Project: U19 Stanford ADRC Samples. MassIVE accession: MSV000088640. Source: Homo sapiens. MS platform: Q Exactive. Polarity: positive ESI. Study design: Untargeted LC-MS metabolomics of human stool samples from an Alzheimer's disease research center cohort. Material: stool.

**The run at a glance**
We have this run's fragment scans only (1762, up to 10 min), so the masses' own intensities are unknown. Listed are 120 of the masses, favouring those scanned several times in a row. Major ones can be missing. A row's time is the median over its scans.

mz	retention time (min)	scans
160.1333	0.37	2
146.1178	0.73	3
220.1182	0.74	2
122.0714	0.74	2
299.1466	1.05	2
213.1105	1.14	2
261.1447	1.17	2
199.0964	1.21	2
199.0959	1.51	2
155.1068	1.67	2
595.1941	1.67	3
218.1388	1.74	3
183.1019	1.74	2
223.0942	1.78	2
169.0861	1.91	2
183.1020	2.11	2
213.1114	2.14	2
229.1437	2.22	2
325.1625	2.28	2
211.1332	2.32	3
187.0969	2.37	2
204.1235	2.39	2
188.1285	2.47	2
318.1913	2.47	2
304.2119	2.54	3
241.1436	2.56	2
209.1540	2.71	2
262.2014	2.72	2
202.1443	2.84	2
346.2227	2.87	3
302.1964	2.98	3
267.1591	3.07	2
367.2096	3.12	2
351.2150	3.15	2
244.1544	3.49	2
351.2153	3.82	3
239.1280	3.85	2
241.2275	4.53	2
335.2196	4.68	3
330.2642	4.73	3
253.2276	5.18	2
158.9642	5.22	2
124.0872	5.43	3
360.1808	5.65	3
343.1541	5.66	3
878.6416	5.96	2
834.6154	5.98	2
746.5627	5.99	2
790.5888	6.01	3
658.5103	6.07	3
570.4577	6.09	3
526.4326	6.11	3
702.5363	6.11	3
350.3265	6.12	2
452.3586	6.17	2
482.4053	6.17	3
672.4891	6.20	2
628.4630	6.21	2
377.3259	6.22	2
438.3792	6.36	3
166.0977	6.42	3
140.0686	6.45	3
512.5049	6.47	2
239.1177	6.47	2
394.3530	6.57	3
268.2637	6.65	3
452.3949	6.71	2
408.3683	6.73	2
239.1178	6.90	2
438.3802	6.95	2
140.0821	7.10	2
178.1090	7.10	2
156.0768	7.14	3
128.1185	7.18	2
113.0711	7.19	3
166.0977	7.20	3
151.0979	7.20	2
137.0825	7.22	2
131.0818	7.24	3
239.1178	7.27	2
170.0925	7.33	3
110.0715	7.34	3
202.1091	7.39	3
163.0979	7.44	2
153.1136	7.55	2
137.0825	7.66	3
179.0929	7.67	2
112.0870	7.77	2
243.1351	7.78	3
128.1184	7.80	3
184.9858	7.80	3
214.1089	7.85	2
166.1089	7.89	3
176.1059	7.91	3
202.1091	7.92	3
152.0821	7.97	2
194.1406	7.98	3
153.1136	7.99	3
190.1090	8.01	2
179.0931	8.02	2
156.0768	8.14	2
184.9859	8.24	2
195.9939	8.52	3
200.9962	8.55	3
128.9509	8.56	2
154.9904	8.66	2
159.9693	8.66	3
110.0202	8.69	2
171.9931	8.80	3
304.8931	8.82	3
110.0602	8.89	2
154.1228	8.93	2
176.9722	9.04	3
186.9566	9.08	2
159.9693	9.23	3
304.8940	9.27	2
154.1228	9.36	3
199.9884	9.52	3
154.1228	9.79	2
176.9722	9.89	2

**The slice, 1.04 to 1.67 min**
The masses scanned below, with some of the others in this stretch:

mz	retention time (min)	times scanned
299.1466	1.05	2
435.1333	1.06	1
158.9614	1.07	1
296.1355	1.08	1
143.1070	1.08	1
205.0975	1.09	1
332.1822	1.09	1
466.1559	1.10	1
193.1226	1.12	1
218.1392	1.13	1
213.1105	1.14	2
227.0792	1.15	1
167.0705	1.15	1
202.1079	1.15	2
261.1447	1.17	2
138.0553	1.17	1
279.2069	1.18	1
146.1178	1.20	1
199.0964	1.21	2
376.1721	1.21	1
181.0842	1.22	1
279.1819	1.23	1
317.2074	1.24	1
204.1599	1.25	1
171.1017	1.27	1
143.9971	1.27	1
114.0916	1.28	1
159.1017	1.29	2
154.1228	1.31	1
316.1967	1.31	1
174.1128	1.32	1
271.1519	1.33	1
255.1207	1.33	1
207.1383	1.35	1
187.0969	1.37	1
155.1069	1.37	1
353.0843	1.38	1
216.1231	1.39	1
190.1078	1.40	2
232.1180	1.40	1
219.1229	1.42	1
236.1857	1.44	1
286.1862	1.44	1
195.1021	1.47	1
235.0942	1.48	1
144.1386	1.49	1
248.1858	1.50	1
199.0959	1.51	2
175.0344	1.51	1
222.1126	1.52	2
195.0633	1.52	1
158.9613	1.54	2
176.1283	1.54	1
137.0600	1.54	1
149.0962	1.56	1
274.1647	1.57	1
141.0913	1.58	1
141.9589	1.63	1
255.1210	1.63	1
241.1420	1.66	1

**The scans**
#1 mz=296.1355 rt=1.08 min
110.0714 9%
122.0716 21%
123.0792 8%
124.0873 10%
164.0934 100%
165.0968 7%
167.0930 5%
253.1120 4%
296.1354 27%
Likely formula C12H17N5O4 ([M+H]+, ion C12H18N5O4+). Class: Purine nucleosides.
Assigned peaks: m/z 110.0714 C5H8N3+; m/z 122.0716 C6H8N3+; m/z 124.0873 C6H10N3+; m/z 164.0934 C7H10N5+; m/z 167.0930 C7H11N4O+; m/z 296.1354 C12H18N5O4+ precursor

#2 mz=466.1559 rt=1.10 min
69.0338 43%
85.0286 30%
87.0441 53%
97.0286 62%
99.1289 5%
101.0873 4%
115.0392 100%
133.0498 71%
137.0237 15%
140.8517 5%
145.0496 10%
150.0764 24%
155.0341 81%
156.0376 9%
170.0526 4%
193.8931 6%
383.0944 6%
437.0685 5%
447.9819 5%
Ion formula C18H28NO13+; adduct and structure open.
Assigned peaks: m/z 69.0338 C4H5O+; m/z 85.0286 C4H5O2+; m/z 87.0441 C4H7O2+; m/z 97.0286 C5H5O2+; m/z 115.0392 C5H7O3+; m/z 133.0498 C5H9O4+; m/z 137.0237 C7H5O3+; m/z 145.0496 C6H9O4+; m/z 150.0764 C5H12NO4+; m/z 155.0341 C7H7O4+

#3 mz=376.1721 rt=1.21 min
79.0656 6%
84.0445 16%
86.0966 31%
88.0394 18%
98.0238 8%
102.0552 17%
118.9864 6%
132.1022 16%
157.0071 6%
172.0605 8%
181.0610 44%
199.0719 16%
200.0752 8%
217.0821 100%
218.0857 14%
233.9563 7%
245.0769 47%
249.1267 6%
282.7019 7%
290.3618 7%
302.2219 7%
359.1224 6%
Likely formula C15H25N3O8 ([M+H]+, ion C15H26N3O8+). Class: Polypeptides.
Possible structures for C15H25N3O8 [M+H]+ (probability): Asp-Glu-Leu, CC(C)CC(NC(=O)C(CCC(=O)O)NC(=O)C(N)CC(=O)O)C(=O)O, p=0.10; Asp-Glu-Ile, CCC(C)C(NC(=O)C(CCC(=O)O)NC(=O)C(N)CC(=O)O)C(=O)O, p=0.07; Glu-Asp-Ile, CCC(C)C(NC(=O)C(CC(=O)O)NC(=O)C(N)CCC(=O)O)C(=O)O, p=0.04; other, p=0.79
Assigned peaks: m/z 84.0445 C4H6NO+; m/z 86.0966 C5H12N+; m/z 88.0394 C3H6NO2+; m/z 98.0238 C4H4NO2+; m/z 102.0552 C4H8NO2+; m/z 132.1022 C6H14NO2+; m/z 172.0605 C7H10NO4+; m/z 181.0610 C8H9N2O3+; m/z 199.0719 C8H11N2O4+; m/z 217.0821 C8H13N2O5+; m/z 245.0769 C9H13N2O6+

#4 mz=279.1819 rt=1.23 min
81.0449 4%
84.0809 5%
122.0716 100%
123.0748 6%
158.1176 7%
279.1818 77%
Tentative composition C14H23N4O2+.
Assigned peaks: m/z 81.0449 C4H5N2+; m/z 84.0809 C5H10N+; m/z 122.0716 C6H8N3+; m/z 158.1176 C8H16NO2+; m/z 279.1818 C14H23N4O2+ precursor

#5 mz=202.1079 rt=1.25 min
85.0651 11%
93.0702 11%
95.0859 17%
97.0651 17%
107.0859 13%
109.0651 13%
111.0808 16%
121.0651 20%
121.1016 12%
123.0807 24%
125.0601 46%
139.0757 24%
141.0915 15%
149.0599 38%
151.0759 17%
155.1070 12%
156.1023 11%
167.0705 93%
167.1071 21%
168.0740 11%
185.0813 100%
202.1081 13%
Ion formula C9H16NO4+; adduct and structure open.
Assigned peaks: m/z 85.0651 C5H9O+; m/z 93.0702 C7H9+; m/z 95.0859 C7H11+; m/z 97.0651 C6H9O+; m/z 107.0859 C8H11+ (loss of CH5NO4); m/z 109.0651 C7H9O+ (loss of C2H7NO3); m/z 111.0808 C7H11O+ (loss of C2H5NO3); m/z 121.0651 C8H9O+; m/z 123.0807 C8H11O+ (loss of CH5NO3); m/z 125.0601 C7H9O2+ (loss of C2H7NO2); m/z 139.0757 C8H11O2+ (loss of CH5NO2); m/z 141.0915 C8H13O2+ (loss of CH3NO2); m/z 149.0599 C9H9O2+ (loss of 2 H2O + NH3); m/z 156.1023 C8H14NO2+ (loss of CH2O2); m/z 167.0705 C9H11O3+ (loss of H2O + NH3); m/z 185.0813 C9H13O4+ (loss of NH3); m/z 202.1081 C9H16NO4+ precursor

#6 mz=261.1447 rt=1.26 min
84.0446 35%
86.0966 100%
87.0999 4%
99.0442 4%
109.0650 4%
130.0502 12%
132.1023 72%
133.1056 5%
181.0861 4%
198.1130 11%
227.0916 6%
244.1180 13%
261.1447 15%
C11H20N2O5, seen as [M+H]+. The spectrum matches gamma-Glutamylleucine, CC(C)CC(NC(=O)CCC(N)C(=O)O)C(=O)O (MSI level 2). Stereochemistry is not determined.
Assigned peaks: m/z 84.0446 C4H6NO+; m/z 86.0966 C5H12N+; m/z 130.0502 C5H8NO3+; m/z 132.1023 C6H14NO2+; m/z 198.1130 C10H16NO3+ (loss of CH5NO2); m/z 244.1180 C11H18NO5+ (loss of NH3); m/z 261.1447 C11H21N2O5+ precursor

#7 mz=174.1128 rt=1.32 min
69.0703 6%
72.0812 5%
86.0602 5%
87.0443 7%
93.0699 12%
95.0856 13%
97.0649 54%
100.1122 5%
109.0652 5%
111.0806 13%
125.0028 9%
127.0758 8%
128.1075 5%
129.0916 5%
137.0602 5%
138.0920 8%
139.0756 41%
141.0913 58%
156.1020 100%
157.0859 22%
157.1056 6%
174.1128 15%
Ion formula C8H16NO3+; adduct and structure open.
Assigned peaks: m/z 69.0703 C5H9+; m/z 72.0812 C4H10N+; m/z 86.0602 C4H8NO+ (loss of C4H8O2); m/z 87.0443 C4H7O2+ (loss of C4H9NO); m/z 93.0699 C7H9+; m/z 95.0856 C7H11+ (loss of CH5NO3); m/z 97.0649 C6H9O+ (loss of C2H7NO2); m/z 100.1122 C6H14N+ (loss of C2H2O3); m/z 109.0652 C7H9O+; m/z 111.0806 C7H11O+ (loss of CH5NO2); m/z 127.0758 C7H11O2+ (loss of CH5NO); m/z 128.1075 C7H14NO+ (loss of CH2O2); m/z 129.0916 C7H13O2+ (loss of CH3NO); m/z 138.0920 C8H12NO+ (loss of 2 H2O); m/z 139.0756 C8H11O2+ (loss of H2O + NH3); m/z 156.1020 C8H14NO2+ (loss of H2O); m/z 157.0859 C8H13O3+ (loss of NH3); m/z 174.1128 C8H16NO3+ precursor

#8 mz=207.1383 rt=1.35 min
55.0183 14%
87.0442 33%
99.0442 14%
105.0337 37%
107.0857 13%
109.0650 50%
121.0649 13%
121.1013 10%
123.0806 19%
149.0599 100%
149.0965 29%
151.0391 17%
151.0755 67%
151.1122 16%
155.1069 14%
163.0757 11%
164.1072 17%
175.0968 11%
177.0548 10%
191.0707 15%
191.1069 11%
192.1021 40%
Ion formula C13H19O2+; adduct and structure open.
Assigned peaks: m/z 55.0183 C3H3O+; m/z 87.0442 C4H7O2+; m/z 99.0442 C5H7O2+; m/z 105.0337 C7H5O+; m/z 107.0857 C8H11+; m/z 109.0650 C7H9O+ (loss of C6H10O); m/z 121.0649 C8H9O+ (loss of C5H10O); m/z 121.1013 C9H13+ (loss of C4H6O2); m/z 123.0806 C8H11O+ (loss of C5H8O); m/z 149.0599 C9H9O2+ (loss of C4H10); m/z 149.0965 C10H13O+ (loss of C3H6O); m/z 151.0755 C9H11O2+ (loss of C4H8); m/z 151.1122 C10H15O+ (loss of C3H4O); m/z 155.1069 C9H15O2+ (loss of C4H4); m/z 163.0757 C10H11O2+ (loss of C3H8); m/z 191.1069 C12H15O2+ (loss of CH4)

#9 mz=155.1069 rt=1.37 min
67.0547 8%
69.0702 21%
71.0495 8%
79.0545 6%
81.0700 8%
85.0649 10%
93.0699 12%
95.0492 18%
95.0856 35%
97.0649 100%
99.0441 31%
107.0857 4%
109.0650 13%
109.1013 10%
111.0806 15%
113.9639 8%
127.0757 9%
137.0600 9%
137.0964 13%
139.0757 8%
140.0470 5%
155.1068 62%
Ion formula C9H15O2+; adduct and structure open.
Assigned peaks: m/z 67.0547 C5H7+ (loss of C4H8O2); m/z 69.0702 C5H9+ (loss of C4H6O2); m/z 71.0495 C4H7O+ (loss of C5H8O); m/z 79.0545 C6H7+ (loss of C3H8O2); m/z 81.0700 C6H9+ (loss of C3H6O2); m/z 85.0649 C5H9O+ (loss of C4H6O); m/z 93.0699 C7H9+ (loss of C2H6O2); m/z 95.0492 C6H7O+ (loss of C3H8O); m/z 95.0856 C7H11+ (loss of C2H4O2); m/z 97.0649 C6H9O+ (loss of C3H6O); m/z 99.0441 C5H7O2+ (loss of C4H8); m/z 107.0857 C8H11+ (loss of CH4O2); m/z 109.0650 C7H9O+ (loss of C2H6O); m/z 109.1013 C8H13+ (loss of CH2O2); m/z 111.0806 C7H11O+ (loss of C2H4O); m/z 127.0757 C7H11O2+ (loss of C2H4); m/z 137.0964 C9H13O+ (loss of H2O); m/z 139.0757 C8H11O2+ (loss of CH4); m/z 155.1068 C9H15O2+ precursor

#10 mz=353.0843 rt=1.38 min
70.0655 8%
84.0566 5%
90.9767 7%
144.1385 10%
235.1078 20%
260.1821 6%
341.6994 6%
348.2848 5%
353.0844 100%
Fragments with one fitting formula: 144.1385 C8H18NO+, 70.0655 C4H8N+. No formula scored well. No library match.

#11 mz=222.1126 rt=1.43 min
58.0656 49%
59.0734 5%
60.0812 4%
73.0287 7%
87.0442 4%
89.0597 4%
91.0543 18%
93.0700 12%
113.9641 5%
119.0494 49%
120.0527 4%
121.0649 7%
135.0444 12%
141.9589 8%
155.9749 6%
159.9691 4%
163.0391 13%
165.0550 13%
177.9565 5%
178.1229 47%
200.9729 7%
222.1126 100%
Ion formula C12H16NO3+; adduct and structure open.
Assigned peaks: m/z 58.0656 C3H8N+; m/z 60.0812 C3H10N+; m/z 73.0287 C3H5O2+; m/z 87.0442 C4H7O2+; m/z 91.0543 C7H7+; m/z 93.0700 C7H9+; m/z 119.0494 C8H7O+; m/z 121.0649 C8H9O+; m/z 135.0444 C8H7O2+ (loss of C4H9NO); m/z 163.0391 C9H7O3+ (loss of C3H9N); m/z 165.0550 C9H9O3+ (loss of C3H7N); m/z 178.1229 C11H16NO+ (loss of CO2); m/z 222.1126 C12H16NO3+ precursor

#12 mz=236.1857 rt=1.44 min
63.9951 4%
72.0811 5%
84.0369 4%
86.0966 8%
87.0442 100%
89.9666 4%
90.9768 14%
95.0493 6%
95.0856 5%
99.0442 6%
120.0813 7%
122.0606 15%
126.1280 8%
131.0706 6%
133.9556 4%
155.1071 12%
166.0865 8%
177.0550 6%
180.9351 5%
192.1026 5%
Tentative composition C11H26NO4+.
Assigned peaks: m/z 72.0811 C4H10N+; m/z 86.0966 C5H12N+; m/z 87.0442 C4H7O2+; m/z 95.0493 C6H7O+; m/z 95.0856 C7H11+; m/z 99.0442 C5H7O2+; m/z 120.0813 C8H10N+; m/z 126.1280 C8H16N+; m/z 155.1071 C9H15O2+

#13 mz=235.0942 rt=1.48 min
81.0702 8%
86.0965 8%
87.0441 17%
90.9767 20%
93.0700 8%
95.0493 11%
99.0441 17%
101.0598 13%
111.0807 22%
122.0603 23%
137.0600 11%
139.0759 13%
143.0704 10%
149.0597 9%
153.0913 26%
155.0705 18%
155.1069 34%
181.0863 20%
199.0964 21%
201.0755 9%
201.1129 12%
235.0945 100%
Fragments with one fitting formula: 155.1069 C9H15O2+, 155.0705 C8H11O3+, 143.0704 C7H11O3+, 139.0759 C8H11O2+, 137.0600 C8H9O2+, 111.0807 C7H11O+, 101.0598 C5H9O2+, 99.0441 C5H7O2+, 95.0493 C6H7O+, 93.0700 C7H9+, 87.0441 C4H7O2+, 86.0965 C5H12N+, 81.0702 C6H9+. No formula scored well. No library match.

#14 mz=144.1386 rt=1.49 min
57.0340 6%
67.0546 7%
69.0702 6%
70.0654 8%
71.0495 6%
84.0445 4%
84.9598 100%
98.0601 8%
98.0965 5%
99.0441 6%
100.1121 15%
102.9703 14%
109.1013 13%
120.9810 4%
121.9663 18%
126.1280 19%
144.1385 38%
Likely formula C8H17NO ([M+H]+, ion C8H18NO+). Some main peaks are unassigned, so the spectrum may be mixed.

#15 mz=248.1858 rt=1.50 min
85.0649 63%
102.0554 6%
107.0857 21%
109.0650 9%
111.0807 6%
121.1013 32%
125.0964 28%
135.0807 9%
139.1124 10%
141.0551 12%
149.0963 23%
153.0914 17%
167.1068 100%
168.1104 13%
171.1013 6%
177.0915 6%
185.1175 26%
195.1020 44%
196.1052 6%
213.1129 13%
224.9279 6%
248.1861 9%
Likely formula C12H22O4 ([M+NH4]+, ion C12H26NO4+).
Assigned peaks: m/z 85.0649 C5H9O+; m/z 107.0857 C8H11+; m/z 109.0650 C7H9O+; m/z 111.0807 C7H11O+; m/z 121.1013 C9H13+; m/z 125.0964 C8H13O+; m/z 135.0807 C9H11O+; m/z 139.1124 C9H15O+; m/z 149.0963 C10H13O+; m/z 153.0914 C9H13O2+; m/z 167.1068 C10H15O2+; m/z 171.1013 C9H15O3+; m/z 185.1175 C10H17O3+; m/z 248.1861 C12H26NO4+ precursor

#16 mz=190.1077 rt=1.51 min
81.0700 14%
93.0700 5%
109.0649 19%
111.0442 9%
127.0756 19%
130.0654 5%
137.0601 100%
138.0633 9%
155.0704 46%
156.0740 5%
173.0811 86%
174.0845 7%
Ion formula C8H16NO4+; adduct and structure open.
Assigned peaks: m/z 81.0700 C6H9+; m/z 93.0700 C7H9+; m/z 109.0649 C7H9O+; m/z 111.0442 C6H7O2+; m/z 127.0756 C7H11O2+ (loss of CH5NO2); m/z 137.0601 C8H9O2+ (loss of 2 H2O + NH3); m/z 155.0704 C8H11O3+ (loss of H2O + NH3); m/z 173.0811 C8H13O4+ (loss of NH3)

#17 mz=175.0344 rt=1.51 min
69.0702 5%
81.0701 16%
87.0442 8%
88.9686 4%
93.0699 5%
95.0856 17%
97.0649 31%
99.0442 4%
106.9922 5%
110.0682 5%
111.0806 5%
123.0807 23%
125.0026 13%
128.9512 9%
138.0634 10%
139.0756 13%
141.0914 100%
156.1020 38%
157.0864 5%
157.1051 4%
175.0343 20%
No formula scored well. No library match.

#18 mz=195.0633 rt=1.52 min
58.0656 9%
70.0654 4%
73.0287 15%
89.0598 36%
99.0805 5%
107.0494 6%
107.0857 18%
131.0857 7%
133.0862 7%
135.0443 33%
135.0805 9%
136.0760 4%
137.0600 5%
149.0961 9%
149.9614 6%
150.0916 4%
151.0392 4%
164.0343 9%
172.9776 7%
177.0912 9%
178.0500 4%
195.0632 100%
Fragments with one fitting formula: 135.0805 C9H11O+, 99.0805 C6H11O+, 89.0598 C4H9O2+, 73.0287 C3H5O2+, 58.0656 C3H8N+. No formula scored well. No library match.

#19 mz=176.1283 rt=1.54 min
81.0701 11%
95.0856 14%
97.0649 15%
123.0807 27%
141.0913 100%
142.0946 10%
Likely formula C8H14O3 ([M+NH4]+, ion C8H18NO3+).
Assigned peaks: m/z 81.0701 C6H9+; m/z 95.0856 C7H11+; m/z 97.0649 C6H9O+; m/z 123.0807 C8H11O+ (loss of 2 H2O + NH3); m/z 141.0913 C8H13O2+ (loss of H2O + NH3)

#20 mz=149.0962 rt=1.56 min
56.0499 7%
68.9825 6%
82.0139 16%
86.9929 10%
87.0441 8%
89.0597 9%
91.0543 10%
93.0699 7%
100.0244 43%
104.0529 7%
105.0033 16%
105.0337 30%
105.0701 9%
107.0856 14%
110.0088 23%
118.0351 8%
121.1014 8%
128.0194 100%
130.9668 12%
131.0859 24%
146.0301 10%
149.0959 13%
Tentative composition C10H13O+. Some main peaks are unassigned, so the spectrum may be mixed.

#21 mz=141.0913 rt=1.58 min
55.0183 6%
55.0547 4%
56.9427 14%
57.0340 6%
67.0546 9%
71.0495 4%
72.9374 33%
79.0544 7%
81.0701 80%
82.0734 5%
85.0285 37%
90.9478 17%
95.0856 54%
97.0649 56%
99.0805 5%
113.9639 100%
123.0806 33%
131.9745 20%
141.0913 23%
Appears at about the same time as scan 19, and together they fit one molecule, C8H14O3, as [M+NH4]+ there and [M+H-H2O]+ here. That would make the ion C8H13O2+.
Assigned peaks: m/z 55.0183 C3H3O+ (loss of C5H10O); m/z 55.0547 C4H7+ (loss of C4H6O2); m/z 57.0340 C3H5O+ (loss of C5H8O); m/z 67.0546 C5H7+ (loss of C3H6O2); m/z 71.0495 C4H7O+ (loss of C4H6O); m/z 79.0544 C6H7+ (loss of C2H6O2); m/z 81.0701 C6H9+ (loss of C2H4O2); m/z 85.0285 C4H5O2+ (loss of C4H8); m/z 95.0856 C7H11+ (loss of CH2O2); m/z 97.0649 C6H9O+ (loss of C2H4O); m/z 99.0805 C6H11O+ (loss of C2H2O); m/z 123.0806 C8H11O+ (loss of H2O); m/z 141.0913 C8H13O2+ precursor

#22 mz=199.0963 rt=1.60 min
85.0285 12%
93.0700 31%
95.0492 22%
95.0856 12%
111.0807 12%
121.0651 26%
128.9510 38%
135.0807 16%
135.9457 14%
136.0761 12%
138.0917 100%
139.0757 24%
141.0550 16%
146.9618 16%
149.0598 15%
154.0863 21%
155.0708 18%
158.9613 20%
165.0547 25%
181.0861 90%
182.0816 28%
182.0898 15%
Likely formula C10H14O4 ([M+H]+, ion C10H15O4+).
Assigned peaks: m/z 85.0285 C4H5O2+; m/z 93.0700 C7H9+; m/z 95.0492 C6H7O+; m/z 95.0856 C7H11+; m/z 111.0807 C7H11O+ (loss of C3H4O3); m/z 121.0651 C8H9O+ (loss of C2H6O3); m/z 135.0807 C9H11O+ (loss of CH2O2 + H2O); m/z 139.0757 C8H11O2+ (loss of C2H4O2); m/z 141.0550 C7H9O3+ (loss of C3H6O); m/z 149.0598 C9H9O2+; m/z 155.0708 C8H11O3+ (loss of C2H4O); m/z 165.0547 C9H9O3+; m/z 181.0861 C10H13O3+ (loss of H2O)

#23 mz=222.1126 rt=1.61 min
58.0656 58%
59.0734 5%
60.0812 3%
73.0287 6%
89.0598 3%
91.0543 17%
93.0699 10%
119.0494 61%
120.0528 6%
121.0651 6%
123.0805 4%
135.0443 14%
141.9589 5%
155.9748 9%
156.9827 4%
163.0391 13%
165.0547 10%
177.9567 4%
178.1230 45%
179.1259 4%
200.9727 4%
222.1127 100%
Ion formula C12H16NO3+; adduct and structure open.
Assigned peaks: m/z 58.0656 C3H8N+; m/z 60.0812 C3H10N+; m/z 73.0287 C3H5O2+; m/z 91.0543 C7H7+; m/z 93.0699 C7H9+; m/z 119.0494 C8H7O+; m/z 121.0651 C8H9O+; m/z 123.0805 C8H11O+ (loss of C4H5NO2); m/z 135.0443 C8H7O2+ (loss of C4H9NO); m/z 163.0391 C9H7O3+ (loss of C3H9N); m/z 165.0547 C9H9O3+ (loss of C3H7N); m/z 178.1230 C11H16NO+ (loss of CO2); m/z 222.1127 C12H16NO3+ precursor

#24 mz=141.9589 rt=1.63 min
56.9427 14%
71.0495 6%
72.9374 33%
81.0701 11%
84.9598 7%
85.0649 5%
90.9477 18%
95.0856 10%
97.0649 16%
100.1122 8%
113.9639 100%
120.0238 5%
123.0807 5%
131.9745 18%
Likely inorganic or metal-containing ion.

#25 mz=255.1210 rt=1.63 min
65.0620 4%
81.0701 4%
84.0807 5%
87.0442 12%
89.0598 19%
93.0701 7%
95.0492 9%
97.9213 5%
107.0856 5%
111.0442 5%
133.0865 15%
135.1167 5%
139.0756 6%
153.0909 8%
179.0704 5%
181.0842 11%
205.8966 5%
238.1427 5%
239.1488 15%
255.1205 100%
Fragments with one fitting formula: 135.1167 C10H15+, 133.0865 C6H13O3+, 111.0442 C6H7O2+, 107.0856 C8H11+, 95.0492 C6H7O+, 93.0701 C7H9+, 89.0598 C4H9O2+, 87.0442 C4H7O2+, 84.0807 C5H10N+, 81.0701 C6H9+. No formula scored well. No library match.

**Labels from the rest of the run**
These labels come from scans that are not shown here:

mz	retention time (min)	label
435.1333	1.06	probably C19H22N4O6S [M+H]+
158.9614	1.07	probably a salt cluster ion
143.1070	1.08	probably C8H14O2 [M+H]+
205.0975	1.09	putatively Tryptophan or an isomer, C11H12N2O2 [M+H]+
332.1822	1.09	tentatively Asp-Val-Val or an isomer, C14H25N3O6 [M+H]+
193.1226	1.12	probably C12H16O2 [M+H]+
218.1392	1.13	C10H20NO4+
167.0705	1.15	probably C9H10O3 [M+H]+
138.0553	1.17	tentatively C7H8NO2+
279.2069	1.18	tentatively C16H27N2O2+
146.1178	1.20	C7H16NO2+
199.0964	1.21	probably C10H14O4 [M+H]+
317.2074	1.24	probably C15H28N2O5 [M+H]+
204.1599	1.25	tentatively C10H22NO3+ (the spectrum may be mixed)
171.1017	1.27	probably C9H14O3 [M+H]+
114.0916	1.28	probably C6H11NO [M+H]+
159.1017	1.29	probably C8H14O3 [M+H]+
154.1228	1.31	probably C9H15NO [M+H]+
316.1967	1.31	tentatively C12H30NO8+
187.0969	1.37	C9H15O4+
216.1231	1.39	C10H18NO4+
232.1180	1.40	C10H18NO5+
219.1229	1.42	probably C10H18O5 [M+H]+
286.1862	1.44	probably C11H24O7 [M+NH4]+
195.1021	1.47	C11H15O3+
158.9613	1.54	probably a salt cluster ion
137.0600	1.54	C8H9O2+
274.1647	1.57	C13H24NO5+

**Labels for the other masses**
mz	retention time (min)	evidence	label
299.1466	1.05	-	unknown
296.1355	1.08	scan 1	probably C12H17N5O4 [M+H]+
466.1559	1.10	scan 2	C18H28NO13+
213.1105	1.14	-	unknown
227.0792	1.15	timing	probably [M+Na]+ of the molecule that gives 205.0975 (putatively Tryptophan or an isomer)
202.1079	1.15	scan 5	C9H16NO4+
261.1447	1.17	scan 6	putatively gamma-Glutamylleucine or an isomer, C11H20N2O5 [M+H]+
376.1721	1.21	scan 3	probably C15H25N3O8 [M+H]+
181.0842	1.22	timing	probably [M+Na]+ of the molecule that gives 159.1017 (C8H14O3)
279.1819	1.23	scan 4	tentatively C14H23N4O2+
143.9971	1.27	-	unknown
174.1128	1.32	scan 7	C8H16NO3+
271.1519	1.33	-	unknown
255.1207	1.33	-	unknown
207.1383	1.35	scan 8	C13H19O2+
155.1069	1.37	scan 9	C9H15O2+
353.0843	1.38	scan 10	unknown
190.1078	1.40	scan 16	C8H16NO4+
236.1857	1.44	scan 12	tentatively C11H26NO4+
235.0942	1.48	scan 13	unknown
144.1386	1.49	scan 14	probably C8H17NO [M+H]+ (the spectrum may be mixed)
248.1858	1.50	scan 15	probably C12H22O4 [M+NH4]+
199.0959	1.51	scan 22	probably C10H14O4 [M+H]+
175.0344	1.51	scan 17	unknown
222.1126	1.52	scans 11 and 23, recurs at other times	C12H16NO3+ (perhaps background, or a peak's tail)
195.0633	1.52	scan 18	unknown
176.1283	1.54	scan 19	probably C8H14O3 [M+NH4]+
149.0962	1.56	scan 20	tentatively C10H13O+ (the spectrum may be mixed)
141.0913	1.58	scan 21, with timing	probably [M+H-H2O]+ of the molecule that gives 176.1283 (C8H14O3)
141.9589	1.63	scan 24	probably an inorganic or metal-containing ion
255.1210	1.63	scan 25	unknown
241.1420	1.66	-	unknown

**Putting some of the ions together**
- At 1.09 min, 2 masses probably come from one molecule, putatively Tryptophan or an isomer (C11H12N2O2): 205.0975 [M+H]+ and 227.0792 [M+Na]+.
- At 1.29 min, 2 masses probably come from one molecule, C8H14O3: 159.1017 [M+H]+ and 181.0842 [M+Na]+.
- At 1.54 min, 2 masses probably come from one molecule, C8H14O3: 176.1283 [M+NH4]+ and 141.0913 [M+H-H2O]+.